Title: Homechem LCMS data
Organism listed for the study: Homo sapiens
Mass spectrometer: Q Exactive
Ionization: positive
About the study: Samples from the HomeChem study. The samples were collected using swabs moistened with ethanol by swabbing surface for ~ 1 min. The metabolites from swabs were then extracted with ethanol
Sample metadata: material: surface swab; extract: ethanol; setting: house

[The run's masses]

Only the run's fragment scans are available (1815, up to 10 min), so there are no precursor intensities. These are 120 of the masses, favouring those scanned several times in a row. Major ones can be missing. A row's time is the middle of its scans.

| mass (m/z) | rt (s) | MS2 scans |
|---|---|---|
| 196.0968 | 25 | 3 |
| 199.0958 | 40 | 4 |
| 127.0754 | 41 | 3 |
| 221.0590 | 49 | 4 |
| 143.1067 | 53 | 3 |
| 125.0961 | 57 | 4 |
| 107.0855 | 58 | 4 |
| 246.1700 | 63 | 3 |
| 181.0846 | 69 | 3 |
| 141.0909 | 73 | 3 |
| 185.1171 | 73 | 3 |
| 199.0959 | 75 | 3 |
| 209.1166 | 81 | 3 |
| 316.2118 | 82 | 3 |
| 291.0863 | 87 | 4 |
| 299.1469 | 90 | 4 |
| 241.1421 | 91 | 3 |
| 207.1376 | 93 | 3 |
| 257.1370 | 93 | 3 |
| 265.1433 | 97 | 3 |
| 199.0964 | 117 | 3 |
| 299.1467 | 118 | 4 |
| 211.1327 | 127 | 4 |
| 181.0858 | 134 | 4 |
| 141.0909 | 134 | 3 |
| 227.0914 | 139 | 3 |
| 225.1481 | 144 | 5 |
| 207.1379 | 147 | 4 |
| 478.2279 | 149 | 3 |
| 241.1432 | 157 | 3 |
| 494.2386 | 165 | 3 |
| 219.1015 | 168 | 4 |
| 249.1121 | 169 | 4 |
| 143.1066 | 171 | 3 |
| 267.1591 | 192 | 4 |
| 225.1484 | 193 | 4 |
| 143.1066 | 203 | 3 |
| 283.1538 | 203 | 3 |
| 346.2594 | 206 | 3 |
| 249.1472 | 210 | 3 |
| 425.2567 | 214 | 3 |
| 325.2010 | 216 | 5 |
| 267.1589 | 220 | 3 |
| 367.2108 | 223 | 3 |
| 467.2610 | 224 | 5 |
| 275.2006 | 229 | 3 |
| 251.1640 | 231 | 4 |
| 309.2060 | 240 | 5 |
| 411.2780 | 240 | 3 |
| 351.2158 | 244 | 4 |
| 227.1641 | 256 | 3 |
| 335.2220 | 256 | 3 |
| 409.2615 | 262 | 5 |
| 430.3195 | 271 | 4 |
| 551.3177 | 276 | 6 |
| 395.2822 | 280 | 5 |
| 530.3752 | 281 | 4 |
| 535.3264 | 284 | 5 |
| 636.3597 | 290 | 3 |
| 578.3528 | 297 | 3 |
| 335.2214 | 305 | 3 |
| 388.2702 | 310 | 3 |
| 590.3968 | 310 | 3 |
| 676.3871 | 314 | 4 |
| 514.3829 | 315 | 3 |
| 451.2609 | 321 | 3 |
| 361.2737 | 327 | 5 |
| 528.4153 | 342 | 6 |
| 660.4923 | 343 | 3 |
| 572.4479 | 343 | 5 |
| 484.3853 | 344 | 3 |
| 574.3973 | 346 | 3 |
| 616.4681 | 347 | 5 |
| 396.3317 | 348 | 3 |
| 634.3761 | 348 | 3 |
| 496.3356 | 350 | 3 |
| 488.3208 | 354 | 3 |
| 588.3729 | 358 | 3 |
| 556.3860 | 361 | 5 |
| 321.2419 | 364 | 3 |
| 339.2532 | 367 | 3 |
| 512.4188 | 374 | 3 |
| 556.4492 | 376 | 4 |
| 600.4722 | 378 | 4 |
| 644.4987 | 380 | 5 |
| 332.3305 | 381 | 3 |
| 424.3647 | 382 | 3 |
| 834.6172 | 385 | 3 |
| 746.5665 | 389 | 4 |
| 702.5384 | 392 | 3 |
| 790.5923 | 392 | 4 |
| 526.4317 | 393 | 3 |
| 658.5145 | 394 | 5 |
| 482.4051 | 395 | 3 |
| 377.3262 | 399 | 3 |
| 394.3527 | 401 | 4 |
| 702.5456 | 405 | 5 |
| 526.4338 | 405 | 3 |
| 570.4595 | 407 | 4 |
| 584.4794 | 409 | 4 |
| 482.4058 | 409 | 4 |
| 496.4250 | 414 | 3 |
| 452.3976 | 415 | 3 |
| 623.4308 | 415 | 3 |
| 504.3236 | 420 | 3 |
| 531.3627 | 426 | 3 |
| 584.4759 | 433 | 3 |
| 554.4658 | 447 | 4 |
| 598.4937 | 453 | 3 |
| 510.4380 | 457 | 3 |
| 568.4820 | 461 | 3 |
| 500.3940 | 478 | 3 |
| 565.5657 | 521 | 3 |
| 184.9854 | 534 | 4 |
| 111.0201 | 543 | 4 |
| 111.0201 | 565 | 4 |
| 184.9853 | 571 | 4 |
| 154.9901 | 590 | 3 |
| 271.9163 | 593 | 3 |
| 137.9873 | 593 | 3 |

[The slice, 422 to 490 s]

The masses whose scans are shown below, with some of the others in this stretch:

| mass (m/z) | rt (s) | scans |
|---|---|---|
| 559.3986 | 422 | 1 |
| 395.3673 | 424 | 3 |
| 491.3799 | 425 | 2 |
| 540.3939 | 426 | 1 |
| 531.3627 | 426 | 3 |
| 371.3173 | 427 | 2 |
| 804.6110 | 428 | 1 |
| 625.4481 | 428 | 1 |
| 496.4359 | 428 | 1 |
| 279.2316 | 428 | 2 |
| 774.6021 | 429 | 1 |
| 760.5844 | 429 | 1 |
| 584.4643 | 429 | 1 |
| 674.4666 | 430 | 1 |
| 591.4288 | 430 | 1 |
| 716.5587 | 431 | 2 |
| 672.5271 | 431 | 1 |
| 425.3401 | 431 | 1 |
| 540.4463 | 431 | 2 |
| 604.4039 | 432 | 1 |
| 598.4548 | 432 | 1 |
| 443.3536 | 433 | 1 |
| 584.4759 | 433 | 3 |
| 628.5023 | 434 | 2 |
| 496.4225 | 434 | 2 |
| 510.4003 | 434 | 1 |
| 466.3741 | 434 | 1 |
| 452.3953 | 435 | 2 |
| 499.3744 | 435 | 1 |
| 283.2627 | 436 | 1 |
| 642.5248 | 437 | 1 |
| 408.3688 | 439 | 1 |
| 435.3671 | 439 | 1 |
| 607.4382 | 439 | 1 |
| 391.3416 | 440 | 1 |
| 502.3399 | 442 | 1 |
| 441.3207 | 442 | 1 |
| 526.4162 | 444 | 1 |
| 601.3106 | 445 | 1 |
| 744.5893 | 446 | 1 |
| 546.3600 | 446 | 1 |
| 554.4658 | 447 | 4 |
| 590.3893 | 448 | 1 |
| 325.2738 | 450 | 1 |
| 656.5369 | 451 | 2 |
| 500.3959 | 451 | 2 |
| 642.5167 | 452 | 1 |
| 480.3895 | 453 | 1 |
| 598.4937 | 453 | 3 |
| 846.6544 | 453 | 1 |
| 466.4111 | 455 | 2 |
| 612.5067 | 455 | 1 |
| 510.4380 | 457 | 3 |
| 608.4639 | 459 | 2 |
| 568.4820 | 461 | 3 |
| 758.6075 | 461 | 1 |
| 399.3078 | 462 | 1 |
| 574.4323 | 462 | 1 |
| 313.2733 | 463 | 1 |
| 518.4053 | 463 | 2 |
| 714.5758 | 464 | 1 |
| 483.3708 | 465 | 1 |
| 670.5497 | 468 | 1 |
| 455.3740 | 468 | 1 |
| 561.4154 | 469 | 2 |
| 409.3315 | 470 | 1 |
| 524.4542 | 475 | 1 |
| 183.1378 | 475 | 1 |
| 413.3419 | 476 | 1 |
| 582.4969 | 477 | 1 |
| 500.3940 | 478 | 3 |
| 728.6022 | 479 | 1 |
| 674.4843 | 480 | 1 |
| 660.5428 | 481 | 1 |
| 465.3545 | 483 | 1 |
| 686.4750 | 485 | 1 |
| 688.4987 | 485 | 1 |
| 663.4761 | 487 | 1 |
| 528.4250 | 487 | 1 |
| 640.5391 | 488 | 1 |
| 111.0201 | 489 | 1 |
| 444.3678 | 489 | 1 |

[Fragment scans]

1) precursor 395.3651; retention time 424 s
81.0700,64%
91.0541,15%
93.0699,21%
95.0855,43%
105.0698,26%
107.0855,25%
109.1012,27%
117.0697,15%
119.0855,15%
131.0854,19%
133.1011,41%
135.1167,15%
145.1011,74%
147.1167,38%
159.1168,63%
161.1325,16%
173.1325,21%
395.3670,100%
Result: Peaks explained: 145.1011 C11H13+, 81.0700 C6H9+. C29H47+; most likely C29H50O2 as [M+H-2H2O]+. No structure assigned. Estimated probability 0.85.

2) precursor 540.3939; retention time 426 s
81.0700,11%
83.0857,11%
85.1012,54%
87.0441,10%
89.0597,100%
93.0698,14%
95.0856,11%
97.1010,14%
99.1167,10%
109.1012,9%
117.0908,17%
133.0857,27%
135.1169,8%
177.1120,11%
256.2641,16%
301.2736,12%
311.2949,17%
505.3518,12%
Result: Low-mass fragments fit 117.0908 C6H13O2+, 97.1010 C7H13+, 93.0698 C7H9+, 89.0597 C4H9O2+, 85.1012 C6H13+. Often a marker: 89.0597 (polyethylene glycol unit); isomers are possible. Tentative formulas, best first: C27H58NO7S+ 0.08. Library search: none.

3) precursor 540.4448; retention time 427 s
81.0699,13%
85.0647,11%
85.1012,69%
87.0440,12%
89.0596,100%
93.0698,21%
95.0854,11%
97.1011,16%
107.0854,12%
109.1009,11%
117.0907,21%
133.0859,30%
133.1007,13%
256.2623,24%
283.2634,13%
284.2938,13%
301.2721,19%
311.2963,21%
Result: Peaks explained: 256.2623 C16H34NO+, 117.0907 C6H13O2+, 93.0698 C7H9+, 85.1012 C6H13+. The ion is C28H62NO8+. Estimated probability 0.99. Class: Organooxygen compounds.

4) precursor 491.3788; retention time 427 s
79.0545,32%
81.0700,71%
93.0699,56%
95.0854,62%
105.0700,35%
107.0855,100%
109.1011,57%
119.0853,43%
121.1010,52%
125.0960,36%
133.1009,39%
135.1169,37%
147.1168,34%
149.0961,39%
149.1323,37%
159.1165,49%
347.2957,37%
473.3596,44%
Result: Low-mass fragments fit 109.1011 C8H13+, 107.0855 C8H11+, 95.0854 C7H11+, 93.0699 C7H9+, 81.0700 C6H9+. No formula scored well. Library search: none.

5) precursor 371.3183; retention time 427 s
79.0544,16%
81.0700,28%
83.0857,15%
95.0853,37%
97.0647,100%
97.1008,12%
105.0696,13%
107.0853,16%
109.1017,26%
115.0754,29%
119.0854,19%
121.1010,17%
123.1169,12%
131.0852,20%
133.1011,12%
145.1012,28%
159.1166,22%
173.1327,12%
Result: Low-mass fragments fit 145.1012 C11H13+, 115.0754 C6H11O2+, 97.0647 C6H9O+, 95.0853 C7H11+, 81.0700 C6H9+. No formula scored well. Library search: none.

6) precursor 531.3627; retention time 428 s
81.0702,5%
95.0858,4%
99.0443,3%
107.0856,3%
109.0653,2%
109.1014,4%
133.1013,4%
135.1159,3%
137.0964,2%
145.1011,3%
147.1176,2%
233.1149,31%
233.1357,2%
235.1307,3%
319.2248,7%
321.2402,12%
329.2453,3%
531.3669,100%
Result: Best ion formula, uncertain: C30H52NaO6+. A better scan would help confirm this. Estimated probability 0.75.

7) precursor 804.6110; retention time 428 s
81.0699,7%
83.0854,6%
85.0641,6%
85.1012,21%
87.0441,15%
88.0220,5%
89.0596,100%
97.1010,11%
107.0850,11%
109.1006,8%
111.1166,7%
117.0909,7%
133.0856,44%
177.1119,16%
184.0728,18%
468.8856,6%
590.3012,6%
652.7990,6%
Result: Low-mass fragments fit 107.0850 C8H11+, 97.1010 C7H13+, 89.0596 C4H9O2+, 87.0441 C4H7O2+, 85.1012 C6H13+. Often a marker: 89.0596 (polyethylene glycol unit); isomers are possible. No formula scored well. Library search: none.

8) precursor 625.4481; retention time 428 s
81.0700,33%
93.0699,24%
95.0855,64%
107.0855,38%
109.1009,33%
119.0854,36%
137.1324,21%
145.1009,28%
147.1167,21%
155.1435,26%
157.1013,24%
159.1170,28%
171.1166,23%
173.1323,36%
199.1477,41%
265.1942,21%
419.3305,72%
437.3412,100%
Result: Fragments: 437.3412 C30H45O2+, 419.3305 C30H43O+, 199.1477 C15H19+, 173.1323 C13H17+, 107.0855 C8H11+, 95.0855 C7H11+. The ion is C39H61O6+. Estimated probability 0.93.

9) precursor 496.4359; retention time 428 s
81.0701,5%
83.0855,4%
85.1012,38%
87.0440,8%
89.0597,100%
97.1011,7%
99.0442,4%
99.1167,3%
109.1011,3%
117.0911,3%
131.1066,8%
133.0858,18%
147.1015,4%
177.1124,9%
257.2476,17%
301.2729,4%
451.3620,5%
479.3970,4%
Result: Low-mass fragments fit 131.1066 C7H15O2+, 97.1011 C7H13+, 89.0597 C4H9O2+, 87.0440 C4H7O2+, 85.1012 C6H13+. Often a marker: 89.0597 (polyethylene glycol unit); isomers are possible. No formula scored well. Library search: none.

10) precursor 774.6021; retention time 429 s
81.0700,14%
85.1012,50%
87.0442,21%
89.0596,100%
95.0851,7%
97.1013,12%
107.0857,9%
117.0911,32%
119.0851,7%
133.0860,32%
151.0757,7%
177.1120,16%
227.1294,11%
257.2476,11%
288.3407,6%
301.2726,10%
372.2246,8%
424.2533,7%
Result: Low-mass fragments fit 117.0911 C6H13O2+, 89.0596 C4H9O2+, 87.0442 C4H7O2+, 85.1012 C6H13+, 81.0700 C6H9+. Often a marker: 89.0596 (polyethylene glycol unit); isomers are possible. No formula scored well. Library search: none.

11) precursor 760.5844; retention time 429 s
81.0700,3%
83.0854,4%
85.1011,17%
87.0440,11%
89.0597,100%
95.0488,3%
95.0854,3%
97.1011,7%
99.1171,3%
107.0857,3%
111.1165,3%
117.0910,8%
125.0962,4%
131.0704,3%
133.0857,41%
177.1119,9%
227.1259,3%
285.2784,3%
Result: C42H83NO8P+; most likely C42H79O8P as [M+NH4]+. No structure assigned. A better scan would help confirm this. Estimated probability 0.75.
Possible structures for C42H79O8P [M+NH4]+ (probability): CCCCCCCCC=CCCCCCCCC(=O)OCC(COP(=O)(O)OCCC)OC(=O)CCCCCCCC=CCCCCCCCC: 0.11; CCCCCCCCCC=CCCCCCCCC(=O)OCC(COP(=O)(O)OC)OC(=O)CCCCCCCC=CCCCCCCCCC: 0.06; not listed: 0.83

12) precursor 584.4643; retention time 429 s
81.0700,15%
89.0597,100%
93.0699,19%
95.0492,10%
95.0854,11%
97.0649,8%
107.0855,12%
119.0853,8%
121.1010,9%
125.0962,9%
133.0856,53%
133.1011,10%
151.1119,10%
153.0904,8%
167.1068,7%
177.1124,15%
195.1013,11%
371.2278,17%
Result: Low-mass fragments fit 107.0855 C8H11+, 95.0854 C7H11+, 93.0699 C7H9+, 89.0597 C4H9O2+, 81.0700 C6H9+. Often a marker: 89.0597 (polyethylene glycol unit); isomers are possible. Tentative formulas, best first: C30H67NO7P+ 0.15. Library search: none.

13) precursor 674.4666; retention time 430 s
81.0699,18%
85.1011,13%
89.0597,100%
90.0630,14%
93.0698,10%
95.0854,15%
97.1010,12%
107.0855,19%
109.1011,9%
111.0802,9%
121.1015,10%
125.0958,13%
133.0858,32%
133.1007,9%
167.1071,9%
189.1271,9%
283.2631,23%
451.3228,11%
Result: Fragment formulas: 283.2631 C18H35O2+, 107.0855 C8H11+, 89.0597 C4H9O2+. Best ion formula, uncertain: C32H68NO13+. Estimated probability 0.51.

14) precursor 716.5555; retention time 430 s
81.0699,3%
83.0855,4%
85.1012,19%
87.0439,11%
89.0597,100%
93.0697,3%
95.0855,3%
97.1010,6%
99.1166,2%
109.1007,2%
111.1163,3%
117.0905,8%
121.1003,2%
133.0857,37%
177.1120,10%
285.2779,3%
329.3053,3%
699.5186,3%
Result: Peaks explained: 177.1120 C8H17O4+, 117.0905 C6H13O2+, 97.1010 C7H13+, 89.0597 C4H9O2+, 87.0439 C4H7O2+, 85.1012 C6H13+. [M+NH4]+ of C36H74O12; a weak lead is CCCCCCCCCCCCCCOCCOCCOCCOCCOCCOCCOCCOCCOCCOCCOCCO or something close to it. Estimated probability 0.69. Class: Organooxygen compounds.

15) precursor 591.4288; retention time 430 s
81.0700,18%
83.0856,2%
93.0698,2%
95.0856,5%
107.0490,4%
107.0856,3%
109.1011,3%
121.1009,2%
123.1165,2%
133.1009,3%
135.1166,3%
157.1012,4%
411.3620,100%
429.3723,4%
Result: Fragment formulas: 411.3620 C29H47O+, 95.0856 C7H11+, 81.0700 C6H9+. [M+H]+ of C35H58O7; a weak lead is CCC(CCC(C)C1CCC2C3C(=O)C=C4CC(OC5OC(CO)C(O)C(O)C5O)CCC4(C)C3CCC12C)C(C)C or something close to it. Estimated probability 0.66.

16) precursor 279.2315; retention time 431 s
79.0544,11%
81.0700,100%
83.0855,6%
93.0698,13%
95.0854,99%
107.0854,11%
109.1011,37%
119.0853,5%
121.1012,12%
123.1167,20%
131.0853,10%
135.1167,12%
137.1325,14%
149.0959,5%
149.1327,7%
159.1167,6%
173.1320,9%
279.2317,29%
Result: Assigned ions: 109.1011 C8H13+, 95.0854 C7H11+, 81.0700 C6H9+. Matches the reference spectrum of FA 18:3: C18H30O2, ion [M+H]+. (fatty acid)

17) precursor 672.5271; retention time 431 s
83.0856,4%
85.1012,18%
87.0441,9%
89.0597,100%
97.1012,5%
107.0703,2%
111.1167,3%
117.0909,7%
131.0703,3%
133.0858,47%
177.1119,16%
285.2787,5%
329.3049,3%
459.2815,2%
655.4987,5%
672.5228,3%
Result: Assigned ions: 89.0597 C4H9O2+, 85.1012 C6H13+. C34H74NO11+; most likely C34H70O11 as [M+NH4]+. No structure assigned. Estimated probability 0.98. Class: Organooxygen compounds.
Possible structures for C34H70O11 [M+NH4]+ (probability): CCCCCCCCCCCCCCOCCOCCOCCOCCOCCOCCOCCOCCOCCOCCO: 0.50; not listed: 0.50

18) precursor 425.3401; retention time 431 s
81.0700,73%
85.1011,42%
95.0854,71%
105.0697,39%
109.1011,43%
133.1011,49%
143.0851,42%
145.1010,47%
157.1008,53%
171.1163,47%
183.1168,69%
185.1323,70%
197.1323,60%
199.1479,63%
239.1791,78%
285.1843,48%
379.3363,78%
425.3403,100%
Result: Assigned product ions: 379.3363 C28H43+, 239.1791 C18H23+, 185.1323 C14H17+, 183.1168 C14H15+, 95.0854 C7H11+, 81.0700 C6H9+. The ion is C29H45O2+. Estimated probability 0.93.

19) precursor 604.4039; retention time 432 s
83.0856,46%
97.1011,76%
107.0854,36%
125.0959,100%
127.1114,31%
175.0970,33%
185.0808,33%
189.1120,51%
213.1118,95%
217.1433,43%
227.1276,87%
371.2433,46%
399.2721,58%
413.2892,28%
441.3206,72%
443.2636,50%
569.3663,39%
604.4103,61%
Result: Precursor loses H2O + NH3 to 569.3663. Low-mass fragments fit 127.1114 C8H15O+, 107.0854 C8H11+, 97.1011 C7H13+, 83.0856 C6H11+. Tentative formulas, best first: C31H58NO10+ 0.31. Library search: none.

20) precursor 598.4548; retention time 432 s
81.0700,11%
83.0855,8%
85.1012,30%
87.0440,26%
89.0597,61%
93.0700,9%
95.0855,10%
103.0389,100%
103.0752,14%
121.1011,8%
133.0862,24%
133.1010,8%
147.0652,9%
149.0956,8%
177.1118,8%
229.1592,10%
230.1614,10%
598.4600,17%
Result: Best ion formula, uncertain: C30H64NO10+. A better scan would help confirm this. Estimated probability 0.72.
Possible structures for C30H60O10 [M+NH4]+ (probability): CCCCCCCCCCCCCCOCCOCCOCCOCCOCCOCCOCCOCC(=O)O: 0.44; not listed: 0.56

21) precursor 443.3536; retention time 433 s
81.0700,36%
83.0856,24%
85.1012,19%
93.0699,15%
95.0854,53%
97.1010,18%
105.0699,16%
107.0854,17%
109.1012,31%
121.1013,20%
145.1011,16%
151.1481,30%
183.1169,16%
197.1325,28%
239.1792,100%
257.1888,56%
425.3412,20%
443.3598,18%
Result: Assigned ions: 239.1792 C18H23+, 95.0854 C7H11+, 81.0700 C6H9+. C29H47O3+; most likely C29H46O3 as [M+H]+. No structure assigned. Estimated probability 0.72. Class: Steroids and steroid derivatives.
Possible structures for C29H46O3 [M+H]+ (probability): Nandrolone undecanoate, CCCCCCCCCCC(=O)OC1CCC2C3CCC4=CC(=O)CCC4C3CCC12C: 0.43; CCCCCCCCCCC(=O)OC1CCC2(C)C(=CCC3C4CCC(=O)C4CCC32)C1: 0.03; not listed: 0.54

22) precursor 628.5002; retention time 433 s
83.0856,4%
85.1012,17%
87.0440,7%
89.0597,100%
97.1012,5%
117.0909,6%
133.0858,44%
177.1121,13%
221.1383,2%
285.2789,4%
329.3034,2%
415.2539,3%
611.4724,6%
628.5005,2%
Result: Assigned ions: 89.0597 C4H9O2+, 85.1012 C6H13+. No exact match. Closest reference: Polidocanol, CCCCCCCCCCCCOCCOCCOCCOCCOCCOCCOCCOCCOCCO ([M+NH4]+ 600.4681), shifted by +28.0313 (+C2H4). Likely C32H66O10, observed as [M+NH4]+. Reads as C2H4 more (chain two carbons longer, or two methyls). The link is tentative.

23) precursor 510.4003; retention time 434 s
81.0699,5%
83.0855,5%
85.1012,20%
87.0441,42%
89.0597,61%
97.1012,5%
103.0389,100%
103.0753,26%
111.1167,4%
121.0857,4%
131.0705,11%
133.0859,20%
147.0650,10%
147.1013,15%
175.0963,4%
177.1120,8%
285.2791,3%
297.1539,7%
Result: Fragments: 103.0389 C4H7O3+, 89.0597 C4H9O2+. C26H56NO8+; most likely C26H52O8 as [M+NH4]+. No structure assigned. Estimated probability 0.94.
Possible structures for C26H52O8 [M+NH4]+ (probability): CCCCCCCCCCCCCCOCCOCCOCCOCCOCCOCC(=O)O: 0.13; not listed: 0.87

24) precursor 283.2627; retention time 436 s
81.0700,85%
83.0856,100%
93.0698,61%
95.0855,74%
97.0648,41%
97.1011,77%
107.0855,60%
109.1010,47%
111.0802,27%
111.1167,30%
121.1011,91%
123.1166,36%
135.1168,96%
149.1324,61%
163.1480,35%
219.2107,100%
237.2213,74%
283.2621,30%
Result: Peaks explained: 219.2107 C16H27+, 83.0856 C6H11+. Tentative: FA 18:1 (C18H34O2, [M+H]+). Class: fatty acid.

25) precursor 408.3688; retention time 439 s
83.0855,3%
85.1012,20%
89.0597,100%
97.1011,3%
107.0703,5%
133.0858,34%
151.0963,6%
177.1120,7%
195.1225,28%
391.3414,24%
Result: Precursor loses NH3 to 391.3414. Fragment formulas: 391.3414 C22H47O5+, 195.1225 C8H19O5+, 151.0963 C6H15O4+, 107.0703 C4H11O3+, 85.1012 C6H13+. [M+NH4]+ of C22H46O5; a weak lead is 2-[2-[2-(2-tetradecoxyethoxy)ethoxy]ethoxy]ethanol, CCCCCCCCCCCCCCOCCOCCOCCOCCO or something close to it. Estimated probability 0.69. Class: Organooxygen compounds.

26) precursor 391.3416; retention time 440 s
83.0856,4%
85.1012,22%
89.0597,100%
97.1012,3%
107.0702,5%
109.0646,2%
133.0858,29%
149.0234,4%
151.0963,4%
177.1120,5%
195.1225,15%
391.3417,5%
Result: Comes out with scan 25, and the two masses fit one molecule, C22H46O5, as [M+NH4]+ there and [M+H]+ here. That would make the ion C22H47O5+.

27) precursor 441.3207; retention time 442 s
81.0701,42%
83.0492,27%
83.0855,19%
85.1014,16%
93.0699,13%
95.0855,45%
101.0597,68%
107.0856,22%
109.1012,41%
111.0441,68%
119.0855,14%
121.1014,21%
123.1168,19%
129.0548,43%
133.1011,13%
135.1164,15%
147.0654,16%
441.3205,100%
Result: Assigned ions: 129.0548 C6H9O3+, 111.0441 C6H7O2+, 101.0597 C5H9O2+, 95.0855 C7H11+. Best ion formula, uncertain: C25H45O6+. Estimated probability 0.51.

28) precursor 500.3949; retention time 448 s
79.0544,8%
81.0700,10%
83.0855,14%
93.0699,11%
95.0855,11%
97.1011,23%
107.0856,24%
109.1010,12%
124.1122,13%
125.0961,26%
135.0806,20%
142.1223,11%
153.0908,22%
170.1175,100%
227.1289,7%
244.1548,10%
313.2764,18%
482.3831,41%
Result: Fragment formulas: 482.3831 C28H52NO5+, 170.1175 C9H16NO2+, 107.0856 C8H11+, 97.1011 C7H13+. C28H54NO6+; most likely C28H53NO6 as [M+H]+. No structure assigned. Estimated probability 0.98. Class: Glycerolipids.

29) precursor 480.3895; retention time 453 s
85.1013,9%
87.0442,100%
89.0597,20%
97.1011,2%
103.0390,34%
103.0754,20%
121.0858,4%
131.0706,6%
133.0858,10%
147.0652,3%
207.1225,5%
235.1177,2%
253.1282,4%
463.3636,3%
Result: Assigned ions: 103.0754 C5H11O2+, 103.0390 C4H7O3+, 87.0442 C4H7O2+. C25H54NO7+; most likely C25H50O7 as [M+NH4]+. No structure assigned. Estimated probability 0.92. Class: Carboxylic acids and derivatives.
Possible structures for C25H50O7 [M+NH4]+ (probability): CCCCCCCCCCCCCCCOCCOCCOCCOCCOCC(=O)O: 0.08; CCCCCCCCCCCCCCCOC(=O)COCCOCCOCCOCCO (in silico): 0.03; CCCCCCCCCCCCCOCCOCCOCCOCCOCCC(=O)OC: 0.03; CCCCCCCCCCCCCOCCOCCOCCOCCOCCOC(C)=O: 0.03; not listed: 0.83

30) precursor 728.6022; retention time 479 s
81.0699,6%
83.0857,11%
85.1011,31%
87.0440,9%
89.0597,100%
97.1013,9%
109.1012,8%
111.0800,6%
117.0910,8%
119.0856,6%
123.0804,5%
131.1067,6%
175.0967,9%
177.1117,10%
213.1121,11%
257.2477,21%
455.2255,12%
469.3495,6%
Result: Best ion formula, uncertain: C42H82NO8+.

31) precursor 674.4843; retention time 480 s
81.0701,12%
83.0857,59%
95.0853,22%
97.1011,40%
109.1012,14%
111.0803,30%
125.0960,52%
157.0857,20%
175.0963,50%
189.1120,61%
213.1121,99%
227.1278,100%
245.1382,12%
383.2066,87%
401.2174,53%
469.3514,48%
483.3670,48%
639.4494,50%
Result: Fragment formulas: 227.1278 C12H19O4+, 213.1121 C11H17O4+, 189.1120 C9H17O4+. Best ion formula, uncertain: C36H68NO10+.

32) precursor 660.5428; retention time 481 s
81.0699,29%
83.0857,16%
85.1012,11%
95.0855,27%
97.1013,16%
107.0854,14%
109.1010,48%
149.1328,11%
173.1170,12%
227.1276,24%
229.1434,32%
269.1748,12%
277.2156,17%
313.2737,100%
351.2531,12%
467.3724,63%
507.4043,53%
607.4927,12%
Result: Best ion formula, uncertain: C37H74NO8+. Another ion of the same compound would help confirm this. Estimated probability 0.61.

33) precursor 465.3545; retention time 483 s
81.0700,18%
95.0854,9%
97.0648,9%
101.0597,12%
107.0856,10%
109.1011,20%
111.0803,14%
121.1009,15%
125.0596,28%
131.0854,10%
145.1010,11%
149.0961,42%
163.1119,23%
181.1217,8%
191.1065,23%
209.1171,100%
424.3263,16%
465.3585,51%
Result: Low-mass fragments fit 163.1119 C11H15O+, 149.0961 C10H13O+, 125.0596 C7H9O2+, 109.1011 C8H13+, 81.0700 C6H9+. Tentative formulas, best first: C23H49N2O7+ 0.11. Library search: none.

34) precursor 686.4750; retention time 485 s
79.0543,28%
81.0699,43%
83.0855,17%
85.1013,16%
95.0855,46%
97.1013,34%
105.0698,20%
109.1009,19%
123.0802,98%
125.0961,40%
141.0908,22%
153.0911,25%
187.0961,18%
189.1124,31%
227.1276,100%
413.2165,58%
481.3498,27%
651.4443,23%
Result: Tentative formulas, best first: C37H69NO8P+ 0.82. Top candidate: [M+H]+ of C37H68NO8P. Under C37H69NO8P+: assigned product ions: 227.1276 C12H19O4+, 95.0855 C7H11+. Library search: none.

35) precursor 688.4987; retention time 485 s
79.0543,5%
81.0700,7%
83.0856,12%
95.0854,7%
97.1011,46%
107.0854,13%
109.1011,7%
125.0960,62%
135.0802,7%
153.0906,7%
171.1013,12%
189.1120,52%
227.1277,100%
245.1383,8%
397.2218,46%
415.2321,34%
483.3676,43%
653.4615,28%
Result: Precursor loses H2O + NH3 to 653.4615. Fragment formulas: 227.1277 C12H19O4+, 189.1120 C9H17O4+. Best ion formula, uncertain: C37H70NO10+.

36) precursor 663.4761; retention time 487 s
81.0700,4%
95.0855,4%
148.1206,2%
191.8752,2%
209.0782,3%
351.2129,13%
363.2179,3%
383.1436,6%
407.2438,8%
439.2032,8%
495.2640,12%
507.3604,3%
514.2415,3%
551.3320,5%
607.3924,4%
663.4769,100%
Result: Low-mass fragments fit 95.0855 C7H11+, 81.0700 C6H9+. No formula scored well. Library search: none.

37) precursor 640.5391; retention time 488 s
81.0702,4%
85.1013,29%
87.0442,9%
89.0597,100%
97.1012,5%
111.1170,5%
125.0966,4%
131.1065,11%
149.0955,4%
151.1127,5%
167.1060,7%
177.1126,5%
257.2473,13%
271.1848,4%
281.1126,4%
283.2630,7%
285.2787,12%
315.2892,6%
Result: Assigned ions: 257.2473 C16H33O2+, 85.1013 C6H13+. C34H74NO9+; most likely C34H70O9 as [M+NH4]+. No structure assigned. Estimated probability 0.94. Class: Organooxygen compounds.
Possible structures for C34H70O9 [M+NH4]+ (probability): CCCCCCCCCCCCOCC(C)OCC(C)OCC(C)OCC(C)OCC(C)OCC(C)OCCOCCO: 0.10; not listed: 0.90

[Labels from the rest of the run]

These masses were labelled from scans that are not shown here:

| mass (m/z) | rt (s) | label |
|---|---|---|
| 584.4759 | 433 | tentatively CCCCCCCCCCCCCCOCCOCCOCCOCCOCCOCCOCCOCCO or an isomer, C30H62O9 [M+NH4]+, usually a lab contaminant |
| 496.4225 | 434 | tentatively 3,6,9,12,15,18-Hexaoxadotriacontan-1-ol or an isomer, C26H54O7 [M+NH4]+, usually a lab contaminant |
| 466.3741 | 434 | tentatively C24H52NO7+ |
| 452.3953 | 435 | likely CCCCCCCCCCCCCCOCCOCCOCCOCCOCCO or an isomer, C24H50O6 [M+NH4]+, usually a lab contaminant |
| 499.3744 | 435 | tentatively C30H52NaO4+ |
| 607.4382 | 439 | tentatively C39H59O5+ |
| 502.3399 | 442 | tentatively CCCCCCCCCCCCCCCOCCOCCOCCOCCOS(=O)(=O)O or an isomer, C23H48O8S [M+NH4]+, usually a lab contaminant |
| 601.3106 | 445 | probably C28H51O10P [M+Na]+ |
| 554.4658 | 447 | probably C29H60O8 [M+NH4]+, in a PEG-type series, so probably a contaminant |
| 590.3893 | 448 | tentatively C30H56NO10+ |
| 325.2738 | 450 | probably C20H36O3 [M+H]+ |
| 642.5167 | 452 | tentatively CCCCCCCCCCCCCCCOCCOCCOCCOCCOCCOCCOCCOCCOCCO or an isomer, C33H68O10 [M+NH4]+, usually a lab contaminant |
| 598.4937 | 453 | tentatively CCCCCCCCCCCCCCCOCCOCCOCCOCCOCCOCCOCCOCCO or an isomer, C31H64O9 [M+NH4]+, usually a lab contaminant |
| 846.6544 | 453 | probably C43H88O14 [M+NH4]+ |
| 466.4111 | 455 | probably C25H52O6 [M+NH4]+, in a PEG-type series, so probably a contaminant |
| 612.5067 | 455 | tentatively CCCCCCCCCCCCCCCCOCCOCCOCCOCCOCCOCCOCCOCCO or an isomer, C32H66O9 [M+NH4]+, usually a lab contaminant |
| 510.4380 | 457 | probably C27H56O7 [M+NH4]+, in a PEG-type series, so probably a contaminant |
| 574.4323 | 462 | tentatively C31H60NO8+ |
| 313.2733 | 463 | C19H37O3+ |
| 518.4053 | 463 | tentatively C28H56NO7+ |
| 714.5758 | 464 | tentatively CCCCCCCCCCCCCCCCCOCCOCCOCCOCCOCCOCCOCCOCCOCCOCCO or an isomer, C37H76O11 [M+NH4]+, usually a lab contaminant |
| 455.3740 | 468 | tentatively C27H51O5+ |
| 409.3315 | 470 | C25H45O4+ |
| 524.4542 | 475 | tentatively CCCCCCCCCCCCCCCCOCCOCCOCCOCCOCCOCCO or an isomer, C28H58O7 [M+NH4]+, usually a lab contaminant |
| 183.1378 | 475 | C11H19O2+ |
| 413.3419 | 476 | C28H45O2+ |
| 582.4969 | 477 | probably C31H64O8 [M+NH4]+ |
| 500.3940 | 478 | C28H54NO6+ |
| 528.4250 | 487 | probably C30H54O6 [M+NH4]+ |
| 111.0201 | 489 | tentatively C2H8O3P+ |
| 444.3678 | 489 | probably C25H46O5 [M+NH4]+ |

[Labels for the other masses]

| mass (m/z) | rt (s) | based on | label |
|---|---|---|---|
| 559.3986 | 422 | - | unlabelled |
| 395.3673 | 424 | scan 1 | probably C29H50O2 [M+H-2H2O]+ |
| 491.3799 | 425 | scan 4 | unlabelled |
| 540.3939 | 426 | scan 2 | unlabelled |
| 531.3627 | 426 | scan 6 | tentatively C30H52NaO6+ |
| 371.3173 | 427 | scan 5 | unlabelled |
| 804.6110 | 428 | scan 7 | unlabelled |
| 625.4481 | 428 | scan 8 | C39H61O6+ |
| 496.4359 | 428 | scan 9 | unlabelled |
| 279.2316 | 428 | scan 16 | putatively FA 18:3, C18H30O2 [M+H]+ |
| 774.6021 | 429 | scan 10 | unlabelled |
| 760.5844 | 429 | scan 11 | probably C42H79O8P [M+NH4]+ |
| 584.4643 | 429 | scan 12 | unlabelled |
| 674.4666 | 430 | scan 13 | tentatively C32H68NO13+ |
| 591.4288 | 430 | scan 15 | tentatively CCC(CCC(C)C1CCC2C3C(=O)C=C4CC(OC5OC(CO)C(O)C(O)C5O)CCC4(C)C3CCC12C)C(C)C or an isomer, C35H58O7 [M+H]+ |
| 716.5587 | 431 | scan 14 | tentatively CCCCCCCCCCCCCCOCCOCCOCCOCCOCCOCCOCCOCCOCCOCCOCCO or an isomer, C36H74O12 [M+NH4]+, usually a lab contaminant |
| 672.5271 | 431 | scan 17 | probably C34H70O11 [M+NH4]+ |
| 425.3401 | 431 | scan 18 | C29H45O2+ |
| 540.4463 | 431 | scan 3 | C28H62NO8+ |
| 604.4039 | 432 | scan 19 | unlabelled |
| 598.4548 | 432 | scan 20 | tentatively C30H64NO10+ |
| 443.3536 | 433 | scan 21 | probably C29H46O3 [M+H]+ |
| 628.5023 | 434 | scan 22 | probably C32H66O10 [M+NH4]+ |
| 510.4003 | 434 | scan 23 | probably C26H52O8 [M+NH4]+ |
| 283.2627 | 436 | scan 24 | tentatively FA 18:1 or an isomer, C18H34O2 [M+H]+ |
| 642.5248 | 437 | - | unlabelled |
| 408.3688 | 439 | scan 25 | tentatively 2-[2-[2-(2-tetradecoxyethoxy)ethoxy]ethoxy]ethanol or an isomer, C22H46O5 [M+NH4]+, usually a lab contaminant |
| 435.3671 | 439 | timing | probably [M+H]+ of the molecule that gives 452.3953 (likely CCCCCCCCCCCCCCOCCOCCOCCOCCOCCO or an isomer), usually a lab contaminant |
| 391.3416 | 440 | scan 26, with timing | probably [M+H]+ of the molecule that gives 408.3688 (C22H46O5), usually a lab contaminant |
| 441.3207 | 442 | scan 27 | tentatively C25H45O6+ |
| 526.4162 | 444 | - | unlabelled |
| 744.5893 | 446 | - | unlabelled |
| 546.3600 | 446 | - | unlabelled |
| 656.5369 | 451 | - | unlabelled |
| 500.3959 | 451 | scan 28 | probably C28H53NO6 [M+H]+ |
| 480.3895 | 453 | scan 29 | probably C25H50O7 [M+NH4]+ |
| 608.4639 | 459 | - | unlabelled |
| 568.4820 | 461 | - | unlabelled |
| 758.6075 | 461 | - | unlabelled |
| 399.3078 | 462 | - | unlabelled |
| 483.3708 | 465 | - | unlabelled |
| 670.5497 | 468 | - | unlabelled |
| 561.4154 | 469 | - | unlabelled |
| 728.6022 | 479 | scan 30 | tentatively C42H82NO8+ |
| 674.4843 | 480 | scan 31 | tentatively C36H68NO10+ |
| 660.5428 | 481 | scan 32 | tentatively C37H74NO8+ |
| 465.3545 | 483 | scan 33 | unlabelled |
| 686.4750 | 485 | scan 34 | unlabelled |
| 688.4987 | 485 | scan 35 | tentatively C37H70NO10+ |
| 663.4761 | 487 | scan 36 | unlabelled |
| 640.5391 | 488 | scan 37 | probably C34H70O9 [M+NH4]+ |

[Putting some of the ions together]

- At 435 s, 2 masses probably come from one molecule, likely CCCCCCCCCCCCCCOCCOCCOCCOCCOCCO or an isomer (C24H50O6), usually a lab contaminant: 452.3953 [M+NH4]+ and 435.3671 [M+H]+.
- At 439 s, 2 masses probably come from one molecule, tentatively 2-[2-[2-(2-tetradecoxyethoxy)ethoxy]ethoxy]ethanol or an isomer (C22H46O5), usually a lab contaminant: 408.3688 [M+NH4]+ and 391.3416 [M+H]+.